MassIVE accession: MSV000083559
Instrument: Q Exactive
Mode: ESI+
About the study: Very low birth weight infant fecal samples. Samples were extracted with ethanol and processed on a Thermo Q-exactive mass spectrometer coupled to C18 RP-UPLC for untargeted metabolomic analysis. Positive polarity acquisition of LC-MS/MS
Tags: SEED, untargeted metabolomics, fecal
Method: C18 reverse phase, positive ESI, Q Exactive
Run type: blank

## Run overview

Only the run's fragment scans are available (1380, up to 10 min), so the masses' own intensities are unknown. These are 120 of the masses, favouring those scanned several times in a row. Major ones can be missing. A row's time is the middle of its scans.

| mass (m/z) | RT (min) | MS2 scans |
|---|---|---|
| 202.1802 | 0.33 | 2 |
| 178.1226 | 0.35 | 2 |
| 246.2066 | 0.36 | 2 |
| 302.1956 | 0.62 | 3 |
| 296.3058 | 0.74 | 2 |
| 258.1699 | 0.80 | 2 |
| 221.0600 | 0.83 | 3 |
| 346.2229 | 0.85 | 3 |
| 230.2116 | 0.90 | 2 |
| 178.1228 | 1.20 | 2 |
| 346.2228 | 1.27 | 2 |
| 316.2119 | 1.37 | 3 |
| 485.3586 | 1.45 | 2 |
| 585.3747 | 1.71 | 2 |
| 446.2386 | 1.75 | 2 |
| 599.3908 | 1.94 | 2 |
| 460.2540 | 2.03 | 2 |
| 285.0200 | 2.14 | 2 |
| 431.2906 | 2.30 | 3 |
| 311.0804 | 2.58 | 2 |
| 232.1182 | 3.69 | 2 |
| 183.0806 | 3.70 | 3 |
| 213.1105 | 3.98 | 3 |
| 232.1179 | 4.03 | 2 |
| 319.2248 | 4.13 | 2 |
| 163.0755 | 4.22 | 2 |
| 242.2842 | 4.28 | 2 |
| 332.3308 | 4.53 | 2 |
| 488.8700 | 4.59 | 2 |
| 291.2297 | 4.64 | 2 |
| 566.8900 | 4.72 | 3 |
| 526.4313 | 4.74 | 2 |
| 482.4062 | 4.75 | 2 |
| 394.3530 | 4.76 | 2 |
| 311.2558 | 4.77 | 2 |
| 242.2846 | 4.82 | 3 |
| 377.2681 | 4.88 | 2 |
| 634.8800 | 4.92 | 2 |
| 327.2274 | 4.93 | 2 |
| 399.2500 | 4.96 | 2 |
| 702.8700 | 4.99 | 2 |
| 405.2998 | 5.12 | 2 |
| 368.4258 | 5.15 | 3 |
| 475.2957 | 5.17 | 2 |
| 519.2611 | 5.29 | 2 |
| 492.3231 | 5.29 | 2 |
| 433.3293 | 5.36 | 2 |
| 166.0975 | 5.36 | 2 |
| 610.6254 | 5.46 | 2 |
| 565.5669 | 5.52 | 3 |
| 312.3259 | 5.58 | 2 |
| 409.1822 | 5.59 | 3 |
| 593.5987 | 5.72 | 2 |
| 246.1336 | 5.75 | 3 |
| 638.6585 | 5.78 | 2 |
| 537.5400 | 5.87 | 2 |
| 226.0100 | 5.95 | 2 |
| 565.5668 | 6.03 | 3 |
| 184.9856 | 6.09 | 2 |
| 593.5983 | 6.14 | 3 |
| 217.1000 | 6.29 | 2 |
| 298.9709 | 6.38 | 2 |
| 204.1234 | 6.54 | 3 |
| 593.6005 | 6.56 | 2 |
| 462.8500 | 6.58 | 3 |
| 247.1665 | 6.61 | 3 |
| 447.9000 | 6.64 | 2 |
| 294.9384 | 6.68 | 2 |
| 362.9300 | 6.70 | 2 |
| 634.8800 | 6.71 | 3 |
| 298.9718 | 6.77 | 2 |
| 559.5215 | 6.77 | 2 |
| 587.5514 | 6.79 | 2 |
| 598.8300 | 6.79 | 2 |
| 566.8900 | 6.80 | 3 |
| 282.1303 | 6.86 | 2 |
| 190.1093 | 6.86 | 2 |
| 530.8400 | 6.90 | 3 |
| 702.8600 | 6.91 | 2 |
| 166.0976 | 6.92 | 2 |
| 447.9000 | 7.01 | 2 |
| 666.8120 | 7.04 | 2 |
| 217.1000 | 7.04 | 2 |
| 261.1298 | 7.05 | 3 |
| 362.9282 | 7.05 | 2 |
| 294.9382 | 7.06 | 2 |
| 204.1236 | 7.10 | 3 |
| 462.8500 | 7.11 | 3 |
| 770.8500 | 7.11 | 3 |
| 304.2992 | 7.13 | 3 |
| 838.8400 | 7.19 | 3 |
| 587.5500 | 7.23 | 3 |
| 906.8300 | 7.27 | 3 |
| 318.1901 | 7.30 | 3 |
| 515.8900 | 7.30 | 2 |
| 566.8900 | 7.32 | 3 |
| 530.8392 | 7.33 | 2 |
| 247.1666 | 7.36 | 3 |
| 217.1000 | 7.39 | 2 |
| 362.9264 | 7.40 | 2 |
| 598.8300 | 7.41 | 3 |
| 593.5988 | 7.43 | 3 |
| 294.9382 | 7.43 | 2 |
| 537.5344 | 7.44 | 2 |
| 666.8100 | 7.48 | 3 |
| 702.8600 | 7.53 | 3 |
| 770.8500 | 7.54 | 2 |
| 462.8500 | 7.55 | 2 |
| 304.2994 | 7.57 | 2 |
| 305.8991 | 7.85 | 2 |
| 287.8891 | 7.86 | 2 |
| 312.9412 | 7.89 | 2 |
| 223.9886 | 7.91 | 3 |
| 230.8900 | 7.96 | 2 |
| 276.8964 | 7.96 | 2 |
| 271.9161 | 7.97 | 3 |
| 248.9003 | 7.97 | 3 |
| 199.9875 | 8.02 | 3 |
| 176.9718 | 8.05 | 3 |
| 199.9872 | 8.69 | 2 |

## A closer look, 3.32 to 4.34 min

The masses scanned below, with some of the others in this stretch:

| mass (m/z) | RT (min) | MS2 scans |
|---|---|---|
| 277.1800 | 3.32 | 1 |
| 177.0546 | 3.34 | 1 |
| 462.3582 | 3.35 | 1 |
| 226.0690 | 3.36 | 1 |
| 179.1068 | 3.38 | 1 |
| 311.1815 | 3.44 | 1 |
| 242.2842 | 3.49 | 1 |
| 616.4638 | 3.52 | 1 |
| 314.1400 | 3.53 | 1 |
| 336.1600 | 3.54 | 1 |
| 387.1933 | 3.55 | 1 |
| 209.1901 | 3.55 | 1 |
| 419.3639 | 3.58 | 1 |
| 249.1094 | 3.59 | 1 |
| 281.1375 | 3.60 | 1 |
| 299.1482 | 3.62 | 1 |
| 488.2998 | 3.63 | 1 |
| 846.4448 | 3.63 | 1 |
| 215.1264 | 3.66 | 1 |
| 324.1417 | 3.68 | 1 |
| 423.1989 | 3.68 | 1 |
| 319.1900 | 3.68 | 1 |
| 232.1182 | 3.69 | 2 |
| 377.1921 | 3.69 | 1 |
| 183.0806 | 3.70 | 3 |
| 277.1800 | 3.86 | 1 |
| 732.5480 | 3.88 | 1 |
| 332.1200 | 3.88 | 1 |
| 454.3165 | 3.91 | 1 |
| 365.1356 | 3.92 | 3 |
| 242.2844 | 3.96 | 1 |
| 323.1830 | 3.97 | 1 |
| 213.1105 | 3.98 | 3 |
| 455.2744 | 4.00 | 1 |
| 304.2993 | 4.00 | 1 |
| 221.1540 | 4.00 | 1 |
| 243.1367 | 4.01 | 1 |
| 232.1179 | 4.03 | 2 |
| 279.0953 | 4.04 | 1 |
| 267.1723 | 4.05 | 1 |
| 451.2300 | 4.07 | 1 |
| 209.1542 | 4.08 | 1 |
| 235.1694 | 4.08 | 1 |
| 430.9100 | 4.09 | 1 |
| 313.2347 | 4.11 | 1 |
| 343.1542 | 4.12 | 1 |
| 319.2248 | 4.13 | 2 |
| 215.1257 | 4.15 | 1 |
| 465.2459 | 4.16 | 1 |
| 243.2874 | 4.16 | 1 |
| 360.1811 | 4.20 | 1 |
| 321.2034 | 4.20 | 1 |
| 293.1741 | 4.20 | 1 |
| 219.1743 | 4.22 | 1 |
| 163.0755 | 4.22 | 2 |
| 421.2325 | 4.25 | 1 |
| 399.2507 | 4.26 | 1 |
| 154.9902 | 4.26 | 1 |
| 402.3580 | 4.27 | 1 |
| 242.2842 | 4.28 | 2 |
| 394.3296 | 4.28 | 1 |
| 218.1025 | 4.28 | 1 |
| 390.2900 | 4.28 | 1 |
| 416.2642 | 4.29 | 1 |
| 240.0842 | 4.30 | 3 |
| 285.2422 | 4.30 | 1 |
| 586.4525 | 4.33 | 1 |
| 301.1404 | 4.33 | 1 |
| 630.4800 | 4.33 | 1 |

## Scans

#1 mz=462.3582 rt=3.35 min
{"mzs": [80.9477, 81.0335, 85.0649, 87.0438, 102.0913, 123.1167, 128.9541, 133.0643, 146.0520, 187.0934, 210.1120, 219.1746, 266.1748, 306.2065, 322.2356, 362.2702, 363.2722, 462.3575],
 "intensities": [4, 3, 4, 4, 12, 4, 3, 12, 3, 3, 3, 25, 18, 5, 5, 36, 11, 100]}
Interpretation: C28H48NO4+; most likely C28H47NO4 as [M+H]+. No structure assigned.
Peak formulas, by exact mass:
  81.0335 = C5H5O+
  85.0649 = C5H9O+
  87.0438 = C4H7O2+
  102.0913 = C5H12NO+
  123.1167 = C9H15+
  133.0643 = C9H9O+
  210.1120 = C11H16NO3+
  219.1746 = C15H23O+
  266.1748 = C15H24NO3+
  306.2065 = C18H28NO3+
  362.2702 = C22H36NO3+
  462.3575 = precursor
Possible structures for C28H47NO4 [M+H]+ (probability):
  CC(C)(C)c1cc(CCC(=O)OCCN2C(C)(C)CC(O)CC2(C)C)cc(C(C)(C)C)c1O (in silico) 0.18
  CC(C)(C)c1cc(CCC(=O)OC2CC(C)(C)N(CCO)C(C)(C)C2)cc(C(C)(C)C)c1O 0.06
  CCCCc1cc(CCC(=O)OCCN2C(C)(C)CC(O)CC2(C)C)cc(CCCC)c1O 0.05
  other 0.71

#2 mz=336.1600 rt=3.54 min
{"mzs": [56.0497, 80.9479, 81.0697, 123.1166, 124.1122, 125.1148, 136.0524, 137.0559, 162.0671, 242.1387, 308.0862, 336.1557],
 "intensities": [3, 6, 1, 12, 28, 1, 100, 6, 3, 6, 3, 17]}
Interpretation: By mass alone: 124.1122 C8H14N+, 123.1166 C9H15+. Formula: undetermined. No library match.

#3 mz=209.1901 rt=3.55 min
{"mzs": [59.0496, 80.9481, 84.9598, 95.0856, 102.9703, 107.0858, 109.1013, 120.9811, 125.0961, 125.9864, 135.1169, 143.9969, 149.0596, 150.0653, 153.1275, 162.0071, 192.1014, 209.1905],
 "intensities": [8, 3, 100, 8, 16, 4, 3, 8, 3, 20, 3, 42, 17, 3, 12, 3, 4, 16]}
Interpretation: Best ion formula, uncertain: C14H25O+. Much of the strong signal is not assigned to this ion.

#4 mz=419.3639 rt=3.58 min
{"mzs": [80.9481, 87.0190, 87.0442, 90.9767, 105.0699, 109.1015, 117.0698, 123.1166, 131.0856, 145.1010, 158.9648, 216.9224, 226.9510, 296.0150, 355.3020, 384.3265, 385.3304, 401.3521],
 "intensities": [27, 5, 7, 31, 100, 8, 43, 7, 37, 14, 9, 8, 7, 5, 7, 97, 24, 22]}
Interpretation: The ion is C26H47N2O2+.
Peak formulas, by exact mass:
  87.0190 = C2H3N2O2+
  87.0442 = C4H7O2+
  105.0699 = C8H9+
  109.1015 = C8H13+
  117.0698 = C9H9+
  123.1166 = C9H15+
  131.0856 = C10H11+
  145.1010 = C11H13+
  355.3020 = C25H39O+
  384.3265 = C26H42NO+
  401.3521 = C26H45N2O+

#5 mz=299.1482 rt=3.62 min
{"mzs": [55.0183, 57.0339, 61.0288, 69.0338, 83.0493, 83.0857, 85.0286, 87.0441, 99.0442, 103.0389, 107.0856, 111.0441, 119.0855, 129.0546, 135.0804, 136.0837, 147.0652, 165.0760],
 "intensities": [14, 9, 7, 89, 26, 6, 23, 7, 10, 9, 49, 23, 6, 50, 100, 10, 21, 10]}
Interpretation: C15H23O6+; most likely C15H22O6 as [M+H]+. No structure assigned.
Peak formulas, by exact mass:
  55.0183 = C3H3O+
  57.0339 = C3H5O+
  61.0288 = C2H5O2+
  69.0338 = C4H5O+
  83.0493 = C5H7O+
  83.0857 = C6H11+
  85.0286 = C4H5O2+
  87.0441 = C4H7O2+
  99.0442 = C5H7O2+
  103.0389 = C4H7O3+
  107.0856 = C8H11+
  111.0441 = C6H7O2+
  119.0855 = C9H11+
  129.0546 = C6H9O3+
  135.0804 = C9H11O+
  147.0652 = C6H11O4+
  165.0760 = C6H13O5+
Possible structures for C15H22O6 [M+H]+ (probability):
  Cc1ccc(C2OCC(O)C(C(O)C(O)CO)O2)cc1C 0.14
  Cc1ccc(C2OC(CO)C(O)C(C(O)CO)O2)cc1C 0.11
  Cc1ccc(C2OCC(O)C(C(O)C(O)CO)O2)c(C)c1 0.05
  other 0.70

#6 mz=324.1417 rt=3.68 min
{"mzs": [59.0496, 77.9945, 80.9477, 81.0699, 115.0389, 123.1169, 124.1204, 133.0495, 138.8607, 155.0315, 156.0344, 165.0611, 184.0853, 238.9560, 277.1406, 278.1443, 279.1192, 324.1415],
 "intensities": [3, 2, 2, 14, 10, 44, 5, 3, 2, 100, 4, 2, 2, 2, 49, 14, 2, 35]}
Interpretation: C14H23NNaO6+; most likely C14H23NO6 as [M+Na]+. No structure assigned. Likely class: Fatty Acyls.
Peak formulas, by exact mass:
  81.0699 = C6H9+
  115.0389 = C5H7O3+
  123.1169 = C9H15+
  155.0315 = C5H8NaO4+
  324.1415 = precursor

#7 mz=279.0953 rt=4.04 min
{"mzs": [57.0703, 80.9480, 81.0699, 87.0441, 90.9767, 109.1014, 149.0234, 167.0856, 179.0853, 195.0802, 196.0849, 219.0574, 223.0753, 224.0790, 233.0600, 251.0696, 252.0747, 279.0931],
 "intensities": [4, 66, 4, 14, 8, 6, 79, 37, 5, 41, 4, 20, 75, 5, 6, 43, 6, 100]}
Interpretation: Best ion formula, uncertain: C18H16OP+. A better scan would help confirm this. Much of the strong signal is not assigned to this ion.

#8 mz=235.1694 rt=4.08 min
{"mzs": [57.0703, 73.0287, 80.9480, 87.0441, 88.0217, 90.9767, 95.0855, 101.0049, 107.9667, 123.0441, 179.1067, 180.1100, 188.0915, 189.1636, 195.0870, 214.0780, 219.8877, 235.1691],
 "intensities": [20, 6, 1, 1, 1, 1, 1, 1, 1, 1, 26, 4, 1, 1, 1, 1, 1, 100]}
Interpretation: Likely 3,5-Ditert-butyl-4-hydroxybenzaldehyde, CC(C)(C)c1cc(C=O)cc(C(C)(C)C)c1O (C15H22O2, [M+H]+).
Peak formulas, by exact mass:
  57.0703 = C4H9+ from *C(C)(C)C
  73.0287 = C3H5O2+
  87.0441 = C4H7O2+
  179.1067 = C11H15O2+ from *c1cc(C=O)cc(C(C)(C)C)c1O
  235.1691 = precursor
Possible structures for C15H22O2 [M+H]+ (probability):
  3,5-Ditert-butyl-4-hydroxybenzaldehyde, CC(C)(C)c1cc(C=O)cc(C(C)(C)C)c1O 0.86
  3,5-Di-tert-butylsalicylaldehyde, CC(C)(C)c1cc(C=O)c(O)c(C(C)(C)C)c1 0.06
  other 0.08

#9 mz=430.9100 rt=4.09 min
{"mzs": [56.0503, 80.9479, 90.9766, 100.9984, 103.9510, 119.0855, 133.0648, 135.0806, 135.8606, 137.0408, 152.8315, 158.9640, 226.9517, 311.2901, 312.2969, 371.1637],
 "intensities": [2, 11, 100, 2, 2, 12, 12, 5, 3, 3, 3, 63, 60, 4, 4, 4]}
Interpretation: Likely salt cluster ion.

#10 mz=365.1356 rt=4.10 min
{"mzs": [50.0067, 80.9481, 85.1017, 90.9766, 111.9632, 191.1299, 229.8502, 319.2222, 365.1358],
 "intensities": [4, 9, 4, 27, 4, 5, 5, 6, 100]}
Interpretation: Best ion formula, uncertain: C20H22NaO5+. Another ion of the same compound would help confirm this.

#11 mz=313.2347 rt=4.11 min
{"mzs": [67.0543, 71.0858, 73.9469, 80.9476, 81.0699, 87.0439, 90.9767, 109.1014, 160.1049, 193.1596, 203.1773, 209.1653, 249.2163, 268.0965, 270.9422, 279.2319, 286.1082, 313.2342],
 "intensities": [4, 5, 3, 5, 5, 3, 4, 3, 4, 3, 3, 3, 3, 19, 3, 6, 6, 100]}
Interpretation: The ion is C16H34NaO4+. Another ion of the same compound would help confirm this.

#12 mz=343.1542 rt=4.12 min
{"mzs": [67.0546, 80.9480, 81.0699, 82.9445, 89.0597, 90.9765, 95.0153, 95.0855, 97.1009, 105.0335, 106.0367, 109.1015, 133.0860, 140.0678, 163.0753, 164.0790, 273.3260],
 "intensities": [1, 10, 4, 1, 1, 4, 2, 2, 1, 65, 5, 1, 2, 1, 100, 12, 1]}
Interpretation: [M+H]+ of C20H22O5; best candidate, uncertain: Di(propylene glycol) dibenzoate, CC(COCC(C)OC(=O)c1ccccc1)OC(=O)c1ccccc1. Likely class: Benzene and substituted derivatives.
Peak formulas, by exact mass:
  81.0699 = C6H9+
  105.0335 = C7H5O+
  163.0753 = C10H11O2+
Possible structures for C20H22O5 [M+H]+ (probability):
  Di(propylene glycol) dibenzoate, CC(COCC(C)OC(=O)c1ccccc1)OC(=O)c1ccccc1 0.60
  2-(2-benzoyloxypropoxy)propyl benzoate, CC(COC(=O)c1ccccc1)OCC(C)OC(=O)c1ccccc1 0.11
  3-(3-benzoyloxypropoxy)propyl benzoate, O=C(OCCCOCCCOC(=O)c1ccccc1)c1ccccc1 0.10
  2-(1-benzoyloxypropan-2-yloxy)propyl benzoate, CC(COC(=O)c1ccccc1)OC(C)COC(=O)c1ccccc1 0.09
  other 0.10

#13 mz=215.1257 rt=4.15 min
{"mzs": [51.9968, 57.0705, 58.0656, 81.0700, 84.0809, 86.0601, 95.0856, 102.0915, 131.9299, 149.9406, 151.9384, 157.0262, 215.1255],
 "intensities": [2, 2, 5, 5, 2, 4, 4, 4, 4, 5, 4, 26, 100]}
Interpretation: Best ion formula, uncertain: C9H20NaO4+. May be an in-source fragment.

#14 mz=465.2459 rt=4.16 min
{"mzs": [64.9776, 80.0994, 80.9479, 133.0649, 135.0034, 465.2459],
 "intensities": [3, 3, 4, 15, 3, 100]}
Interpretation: C23H38NaO8+; most likely C23H38O8 as [M+Na]+. No structure assigned. Another ion of the same compound would help confirm this.
Peak formulas, by exact mass:
  133.0649 = C9H9O+
  465.2459 = precursor

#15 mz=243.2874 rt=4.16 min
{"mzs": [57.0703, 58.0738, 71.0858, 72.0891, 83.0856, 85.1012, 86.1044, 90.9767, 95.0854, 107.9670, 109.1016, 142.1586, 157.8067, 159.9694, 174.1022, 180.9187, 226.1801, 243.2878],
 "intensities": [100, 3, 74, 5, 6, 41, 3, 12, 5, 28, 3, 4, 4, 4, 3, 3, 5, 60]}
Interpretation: The ion is C16H36N+. The selected precursor is its M+1 isotope peak.

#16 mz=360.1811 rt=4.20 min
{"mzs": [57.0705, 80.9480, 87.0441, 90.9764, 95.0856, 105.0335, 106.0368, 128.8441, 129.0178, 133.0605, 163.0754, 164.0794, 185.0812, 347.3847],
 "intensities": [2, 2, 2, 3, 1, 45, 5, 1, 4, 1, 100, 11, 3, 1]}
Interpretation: [M+NH4]+ of C20H22O5; best candidate, uncertain: Di(propylene glycol) dibenzoate, CC(COCC(C)OC(=O)c1ccccc1)OC(=O)c1ccccc1. Likely class: Benzene and substituted derivatives.
Peak formulas, by exact mass:
  105.0335 = C7H5O+
  129.0178 = C5H5O4+
  163.0754 = C10H11O2+
Possible structures for C20H22O5 [M+NH4]+ (probability):
  Di(propylene glycol) dibenzoate, CC(COCC(C)OC(=O)c1ccccc1)OC(=O)c1ccccc1 0.63
  2-(2-benzoyloxypropoxy)propyl benzoate, CC(COC(=O)c1ccccc1)OCC(C)OC(=O)c1ccccc1 0.14
  2-(1-benzoyloxypropan-2-yloxy)propyl benzoate, CC(COC(=O)c1ccccc1)OC(C)COC(=O)c1ccccc1 0.06
  3-(3-benzoyloxypropoxy)propyl benzoate, O=C(OCCCOCCCOC(=O)c1ccccc1)c1ccccc1 0.04
  other 0.13

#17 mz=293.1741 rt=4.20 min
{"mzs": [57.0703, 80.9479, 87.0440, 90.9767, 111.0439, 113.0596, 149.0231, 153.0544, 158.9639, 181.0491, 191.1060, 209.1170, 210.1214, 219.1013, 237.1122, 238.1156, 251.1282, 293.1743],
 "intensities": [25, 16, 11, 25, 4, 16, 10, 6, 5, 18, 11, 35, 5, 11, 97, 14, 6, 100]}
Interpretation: C17H25O4+; most likely C17H24O4 as [M+H]+. No structure assigned. A better scan would help confirm this.
Peak formulas, by exact mass:
  57.0703 = C4H9+
  87.0440 = C4H7O2+
  113.0596 = C6H9O2+
  149.0231 = C8H5O3+
  153.0544 = C8H9O3+
  181.0491 = C9H9O4+
  191.1060 = C12H15O2+
  209.1170 = C12H17O3+
  219.1013 = C13H15O3+
  237.1122 = C13H17O4+
  251.1282 = C14H19O4+
  293.1743 = precursor

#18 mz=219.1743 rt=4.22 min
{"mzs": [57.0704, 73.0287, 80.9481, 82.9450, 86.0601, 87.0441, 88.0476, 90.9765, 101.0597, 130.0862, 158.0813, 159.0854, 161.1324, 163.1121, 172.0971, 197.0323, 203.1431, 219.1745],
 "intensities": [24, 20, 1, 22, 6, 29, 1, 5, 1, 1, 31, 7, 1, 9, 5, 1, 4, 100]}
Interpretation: C15H23O+; most likely C15H22O as [M+H]+. No structure assigned.

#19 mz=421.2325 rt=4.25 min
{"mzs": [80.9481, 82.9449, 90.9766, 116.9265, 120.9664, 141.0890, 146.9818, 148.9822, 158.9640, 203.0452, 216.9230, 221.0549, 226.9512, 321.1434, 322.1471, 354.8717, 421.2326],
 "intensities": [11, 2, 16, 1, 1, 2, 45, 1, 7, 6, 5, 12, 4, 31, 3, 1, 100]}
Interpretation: Likely Tri(butoxyethyl)phosphate, CCCCOCCOP(=O)(OCCOCCCC)OCCOCCCC (C18H39O7P, [M+Na]+). Likely class: Organic phosphoric acids and derivatives. A better scan would help confirm this.
Peak formulas, by exact mass:
  146.9818 = C2H5NaO4P+
  203.0452 = C6H13NaO4P+
  221.0549 = C6H15NaO5P+
  321.1434 = C12H27NaO6P+
  421.2326 = precursor
Possible structures for C18H39O7P [M+Na]+ (probability):
  Tri(butoxyethyl)phosphate, CCCCOCCOP(=O)(OCCOCCCC)OCCOCCCC 0.82
  other 0.18

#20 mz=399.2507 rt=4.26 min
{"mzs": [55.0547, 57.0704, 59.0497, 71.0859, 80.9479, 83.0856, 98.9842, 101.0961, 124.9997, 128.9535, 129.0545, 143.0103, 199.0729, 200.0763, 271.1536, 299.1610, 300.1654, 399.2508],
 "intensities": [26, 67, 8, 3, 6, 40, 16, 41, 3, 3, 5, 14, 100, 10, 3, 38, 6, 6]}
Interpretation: Appears at about the same time as scan 19, and together they fit one molecule, C18H39O7P, as [M+Na]+ there and [M+H]+ here. [M+H]+ of C18H39O7P: Tri(butoxyethyl)phosphate, CCCCOCCOP(=O)(OCCOCCCC)OCCOCCCC. Likely class: Organic phosphoric acids and derivatives.
Peak formulas, by exact mass:
  55.0547 = C4H7+
  57.0704 = C4H9+ from *CCCC
  59.0497 = C3H7O+
  83.0856 = C6H11+
  98.9842 = H4O4P+
  101.0961 = C6H13O+ from *CCOCCCC
  129.0545 = C6H9O3+
  143.0103 = C2H8O5P+
  199.0729 = C6H16O5P+
  299.1610 = C12H28O6P+ from *OP(=O)(OCCOCCCC)OCCOCCCC
  399.2508 = precursor
Possible structures for C18H39O7P [M+H]+ (probability):
  Tri(butoxyethyl)phosphate, CCCCOCCOP(=O)(OCCOCCCC)OCCOCCCC 0.96
  other 0.04

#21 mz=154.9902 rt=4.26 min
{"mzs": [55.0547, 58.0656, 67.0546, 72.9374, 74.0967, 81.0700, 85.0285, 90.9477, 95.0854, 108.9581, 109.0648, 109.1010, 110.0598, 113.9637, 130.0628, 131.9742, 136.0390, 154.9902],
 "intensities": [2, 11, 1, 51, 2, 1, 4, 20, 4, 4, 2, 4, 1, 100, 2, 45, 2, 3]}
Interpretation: Likely inorganic or metal-containing ion.

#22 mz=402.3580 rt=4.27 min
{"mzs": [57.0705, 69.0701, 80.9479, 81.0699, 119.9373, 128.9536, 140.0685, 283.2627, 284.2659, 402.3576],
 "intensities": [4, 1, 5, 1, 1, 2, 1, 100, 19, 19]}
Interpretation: Best ion formula, uncertain: C23H48NO4+.
Peak formulas, by exact mass:
  283.2627 = C18H35O2+
  402.3576 = precursor

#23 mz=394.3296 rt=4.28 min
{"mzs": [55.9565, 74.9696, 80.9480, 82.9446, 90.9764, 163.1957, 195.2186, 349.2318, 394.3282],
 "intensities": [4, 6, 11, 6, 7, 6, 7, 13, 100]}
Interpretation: The ion is C22H45NNaO3+. Another ion of the same compound would help confirm this.

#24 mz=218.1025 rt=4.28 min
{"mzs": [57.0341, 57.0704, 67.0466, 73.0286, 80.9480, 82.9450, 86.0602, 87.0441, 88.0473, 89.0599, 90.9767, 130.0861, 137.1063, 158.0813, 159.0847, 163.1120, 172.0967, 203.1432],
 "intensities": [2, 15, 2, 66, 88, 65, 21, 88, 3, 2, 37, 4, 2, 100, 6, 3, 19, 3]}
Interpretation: C9H16NO5+; most likely C9H15NO5 as [M+H]+. No structure assigned.
Peak formulas, by exact mass:
  57.0704 = C4H9+
  73.0286 = C3H5O2+
  86.0602 = C4H8NO+
  87.0441 = C4H7O2+
  158.0813 = C7H12NO3+
  172.0967 = C8H14NO3+

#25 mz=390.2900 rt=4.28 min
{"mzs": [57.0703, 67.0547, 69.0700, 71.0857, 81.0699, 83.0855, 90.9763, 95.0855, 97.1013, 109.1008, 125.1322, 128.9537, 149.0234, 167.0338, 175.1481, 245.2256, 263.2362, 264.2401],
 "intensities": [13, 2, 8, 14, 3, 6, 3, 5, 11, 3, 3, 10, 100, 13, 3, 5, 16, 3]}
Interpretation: By mass alone: 97.1013 C7H13+, 83.0855 C6H11+, 71.0857 C5H11+, 69.0700 C5H9+, 57.0703 C4H9+. Formula: undetermined. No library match.

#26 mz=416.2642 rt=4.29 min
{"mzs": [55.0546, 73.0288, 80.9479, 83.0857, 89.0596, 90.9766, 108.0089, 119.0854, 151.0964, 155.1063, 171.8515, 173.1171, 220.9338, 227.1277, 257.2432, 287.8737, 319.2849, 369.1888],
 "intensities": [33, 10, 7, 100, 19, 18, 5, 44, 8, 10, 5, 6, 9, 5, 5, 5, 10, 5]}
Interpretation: C21H38NO7+; most likely C21H34O7 as [M+NH4]+. No structure assigned.
Peak formulas, by exact mass:
  55.0546 = C4H7+
  73.0288 = C3H5O2+
  83.0857 = C6H11+
  89.0596 = C4H9O2+
  119.0854 = C9H11+
  151.0964 = C6H15O4+
  155.1063 = C9H15O2+
  173.1171 = C9H17O3+
  227.1277 = C12H19O4+

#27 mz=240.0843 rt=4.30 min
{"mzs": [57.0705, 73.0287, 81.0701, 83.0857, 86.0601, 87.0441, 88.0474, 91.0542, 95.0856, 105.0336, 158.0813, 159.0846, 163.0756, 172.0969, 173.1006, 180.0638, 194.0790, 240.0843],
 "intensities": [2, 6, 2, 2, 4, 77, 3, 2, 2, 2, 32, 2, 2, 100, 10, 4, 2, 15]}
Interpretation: C9H15NNaO5+; most likely C9H15NO5 as [M+Na]+. No structure assigned. Another ion of the same compound would help confirm this.
Peak formulas, by exact mass:
  73.0287 = C3H5O2+
  87.0441 = C4H7O2+
  158.0813 = C7H12NO3+
  172.0969 = C8H14NO3+
  180.0638 = C7H11NNaO3+
  240.0843 = precursor

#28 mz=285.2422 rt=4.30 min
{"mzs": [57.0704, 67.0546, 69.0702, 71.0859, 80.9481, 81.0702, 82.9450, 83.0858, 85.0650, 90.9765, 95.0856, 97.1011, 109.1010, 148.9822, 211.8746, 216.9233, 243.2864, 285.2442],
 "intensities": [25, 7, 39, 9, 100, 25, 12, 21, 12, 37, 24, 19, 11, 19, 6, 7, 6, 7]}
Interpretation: The ion is C17H33O3+.
Peak formulas, by exact mass:
  57.0704 = C4H9+
  67.0546 = C5H7+
  69.0702 = C5H9+
  71.0859 = C5H11+
  81.0702 = C6H9+
  83.0858 = C6H11+
  85.0650 = C5H9O+
  95.0856 = C7H11+
  97.1011 = C7H13+
  109.1010 = C8H13+
  285.2442 = precursor

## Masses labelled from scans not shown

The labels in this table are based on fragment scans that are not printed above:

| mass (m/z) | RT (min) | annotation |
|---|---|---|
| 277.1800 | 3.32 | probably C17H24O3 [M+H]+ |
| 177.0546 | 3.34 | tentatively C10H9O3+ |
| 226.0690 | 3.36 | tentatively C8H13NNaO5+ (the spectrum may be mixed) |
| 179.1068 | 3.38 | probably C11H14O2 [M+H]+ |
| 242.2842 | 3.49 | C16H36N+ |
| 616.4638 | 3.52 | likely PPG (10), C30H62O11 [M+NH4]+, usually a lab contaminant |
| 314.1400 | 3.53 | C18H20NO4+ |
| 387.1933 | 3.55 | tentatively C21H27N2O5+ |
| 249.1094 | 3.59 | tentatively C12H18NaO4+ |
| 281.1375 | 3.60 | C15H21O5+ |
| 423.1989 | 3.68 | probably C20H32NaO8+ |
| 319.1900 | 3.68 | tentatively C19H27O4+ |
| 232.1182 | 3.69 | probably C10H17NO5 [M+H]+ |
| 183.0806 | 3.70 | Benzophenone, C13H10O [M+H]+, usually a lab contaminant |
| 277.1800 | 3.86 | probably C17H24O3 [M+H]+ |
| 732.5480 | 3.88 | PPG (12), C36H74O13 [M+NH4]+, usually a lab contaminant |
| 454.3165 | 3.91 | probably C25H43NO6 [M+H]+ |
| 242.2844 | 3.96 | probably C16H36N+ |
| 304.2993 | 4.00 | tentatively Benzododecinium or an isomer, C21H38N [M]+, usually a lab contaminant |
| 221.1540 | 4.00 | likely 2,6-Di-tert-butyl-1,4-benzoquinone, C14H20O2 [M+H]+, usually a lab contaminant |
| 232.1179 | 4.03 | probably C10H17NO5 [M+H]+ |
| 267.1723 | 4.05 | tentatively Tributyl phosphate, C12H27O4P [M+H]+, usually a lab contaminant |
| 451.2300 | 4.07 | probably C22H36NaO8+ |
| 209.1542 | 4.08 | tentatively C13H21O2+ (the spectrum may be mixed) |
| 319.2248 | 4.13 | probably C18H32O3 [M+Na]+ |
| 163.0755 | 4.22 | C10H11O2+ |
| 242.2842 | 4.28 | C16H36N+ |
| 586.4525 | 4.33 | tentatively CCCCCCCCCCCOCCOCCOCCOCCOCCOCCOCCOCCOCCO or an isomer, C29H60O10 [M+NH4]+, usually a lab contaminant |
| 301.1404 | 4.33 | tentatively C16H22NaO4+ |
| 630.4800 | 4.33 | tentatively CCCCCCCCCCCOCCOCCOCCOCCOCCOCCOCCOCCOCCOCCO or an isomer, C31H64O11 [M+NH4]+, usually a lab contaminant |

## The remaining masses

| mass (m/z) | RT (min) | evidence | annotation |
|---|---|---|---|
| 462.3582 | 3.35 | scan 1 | probably C28H47NO4 [M+H]+ |
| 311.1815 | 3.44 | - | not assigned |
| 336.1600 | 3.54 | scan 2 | not assigned |
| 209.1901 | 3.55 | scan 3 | tentatively C14H25O+ (the spectrum may be mixed) |
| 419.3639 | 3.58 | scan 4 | C26H47N2O2+ |
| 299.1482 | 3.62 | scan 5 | probably C15H22O6 [M+H]+ |
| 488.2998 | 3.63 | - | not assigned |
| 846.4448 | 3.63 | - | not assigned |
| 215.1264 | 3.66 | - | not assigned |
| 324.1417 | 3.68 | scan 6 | probably C14H23NO6 [M+Na]+ |
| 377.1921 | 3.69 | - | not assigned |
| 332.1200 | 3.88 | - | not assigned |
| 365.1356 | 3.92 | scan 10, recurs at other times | tentatively C20H22NaO5+ (perhaps background, or a peak's tail) |
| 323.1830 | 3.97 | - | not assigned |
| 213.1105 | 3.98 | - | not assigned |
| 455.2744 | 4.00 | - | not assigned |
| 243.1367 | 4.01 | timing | probably [M+Na]+ of the molecule that gives 221.1540 (likely 2,6-Di-tert-butyl-1,4-benzoquinone), usually a lab contaminant |
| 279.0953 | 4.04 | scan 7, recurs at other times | tentatively C18H16OP+ (the spectrum may be mixed) (perhaps background, or a peak's tail) |
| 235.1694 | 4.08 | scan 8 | likely 3,5-Ditert-butyl-4-hydroxybenzaldehyde, C15H22O2 [M+H]+, usually a lab contaminant |
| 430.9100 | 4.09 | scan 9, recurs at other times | probably a salt cluster ion (perhaps background, or a peak's tail) |
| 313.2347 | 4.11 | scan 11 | probably C16H34NaO4+ |
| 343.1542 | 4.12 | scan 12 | tentatively Di(propylene glycol) dibenzoate, C20H22O5 [M+H]+, usually a lab contaminant |
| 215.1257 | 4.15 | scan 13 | tentatively C9H20NaO4+ |
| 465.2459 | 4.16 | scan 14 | probably C23H38O8 [M+Na]+ |
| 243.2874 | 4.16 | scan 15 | perhaps an isotope peak of C16H36N+ |
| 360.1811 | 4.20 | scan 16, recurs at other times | tentatively Di(propylene glycol) dibenzoate, C20H22O5 [M+NH4]+, usually a lab contaminant (perhaps background, or a peak's tail) |
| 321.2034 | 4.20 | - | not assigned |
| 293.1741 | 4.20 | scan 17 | probably C17H24O4 [M+H]+ |
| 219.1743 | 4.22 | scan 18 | probably C15H22O [M+H]+ |
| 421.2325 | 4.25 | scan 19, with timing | probably [M+Na]+ of the molecule that gives 399.2507 (Tri(butoxyethyl)phosphate), usually a lab contaminant |
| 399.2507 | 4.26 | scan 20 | Tri(butoxyethyl)phosphate, C18H39O7P [M+H]+, usually a lab contaminant |
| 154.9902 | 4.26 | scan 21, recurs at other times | probably an inorganic or metal-containing ion (perhaps background, or a peak's tail) |
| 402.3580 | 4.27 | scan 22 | tentatively C23H48NO4+ |
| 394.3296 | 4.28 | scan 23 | probably C22H45NNaO3+ |
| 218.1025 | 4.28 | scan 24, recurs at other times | probably C9H15NO5 [M+H]+ (perhaps background, or a peak's tail) |
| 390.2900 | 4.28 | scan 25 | not assigned |
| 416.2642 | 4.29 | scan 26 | probably C21H34O7 [M+NH4]+ |
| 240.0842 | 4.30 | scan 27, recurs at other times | probably C9H15NO5 [M+Na]+ (perhaps background, or a peak's tail) |
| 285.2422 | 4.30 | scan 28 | C17H33O3+ |

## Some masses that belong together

- At 4.00 min, 2 masses probably come from one molecule, likely 2,6-Di-tert-butyl-1,4-benzoquinone (C14H20O2), usually a lab contaminant: 221.1540 [M+H]+ and 243.1367 [M+Na]+.
- At 4.26 min, 2 masses probably come from one molecule, Tri(butoxyethyl)phosphate (C18H39O7P), usually a lab contaminant: 399.2507 [M+H]+ and 421.2325 [M+Na]+.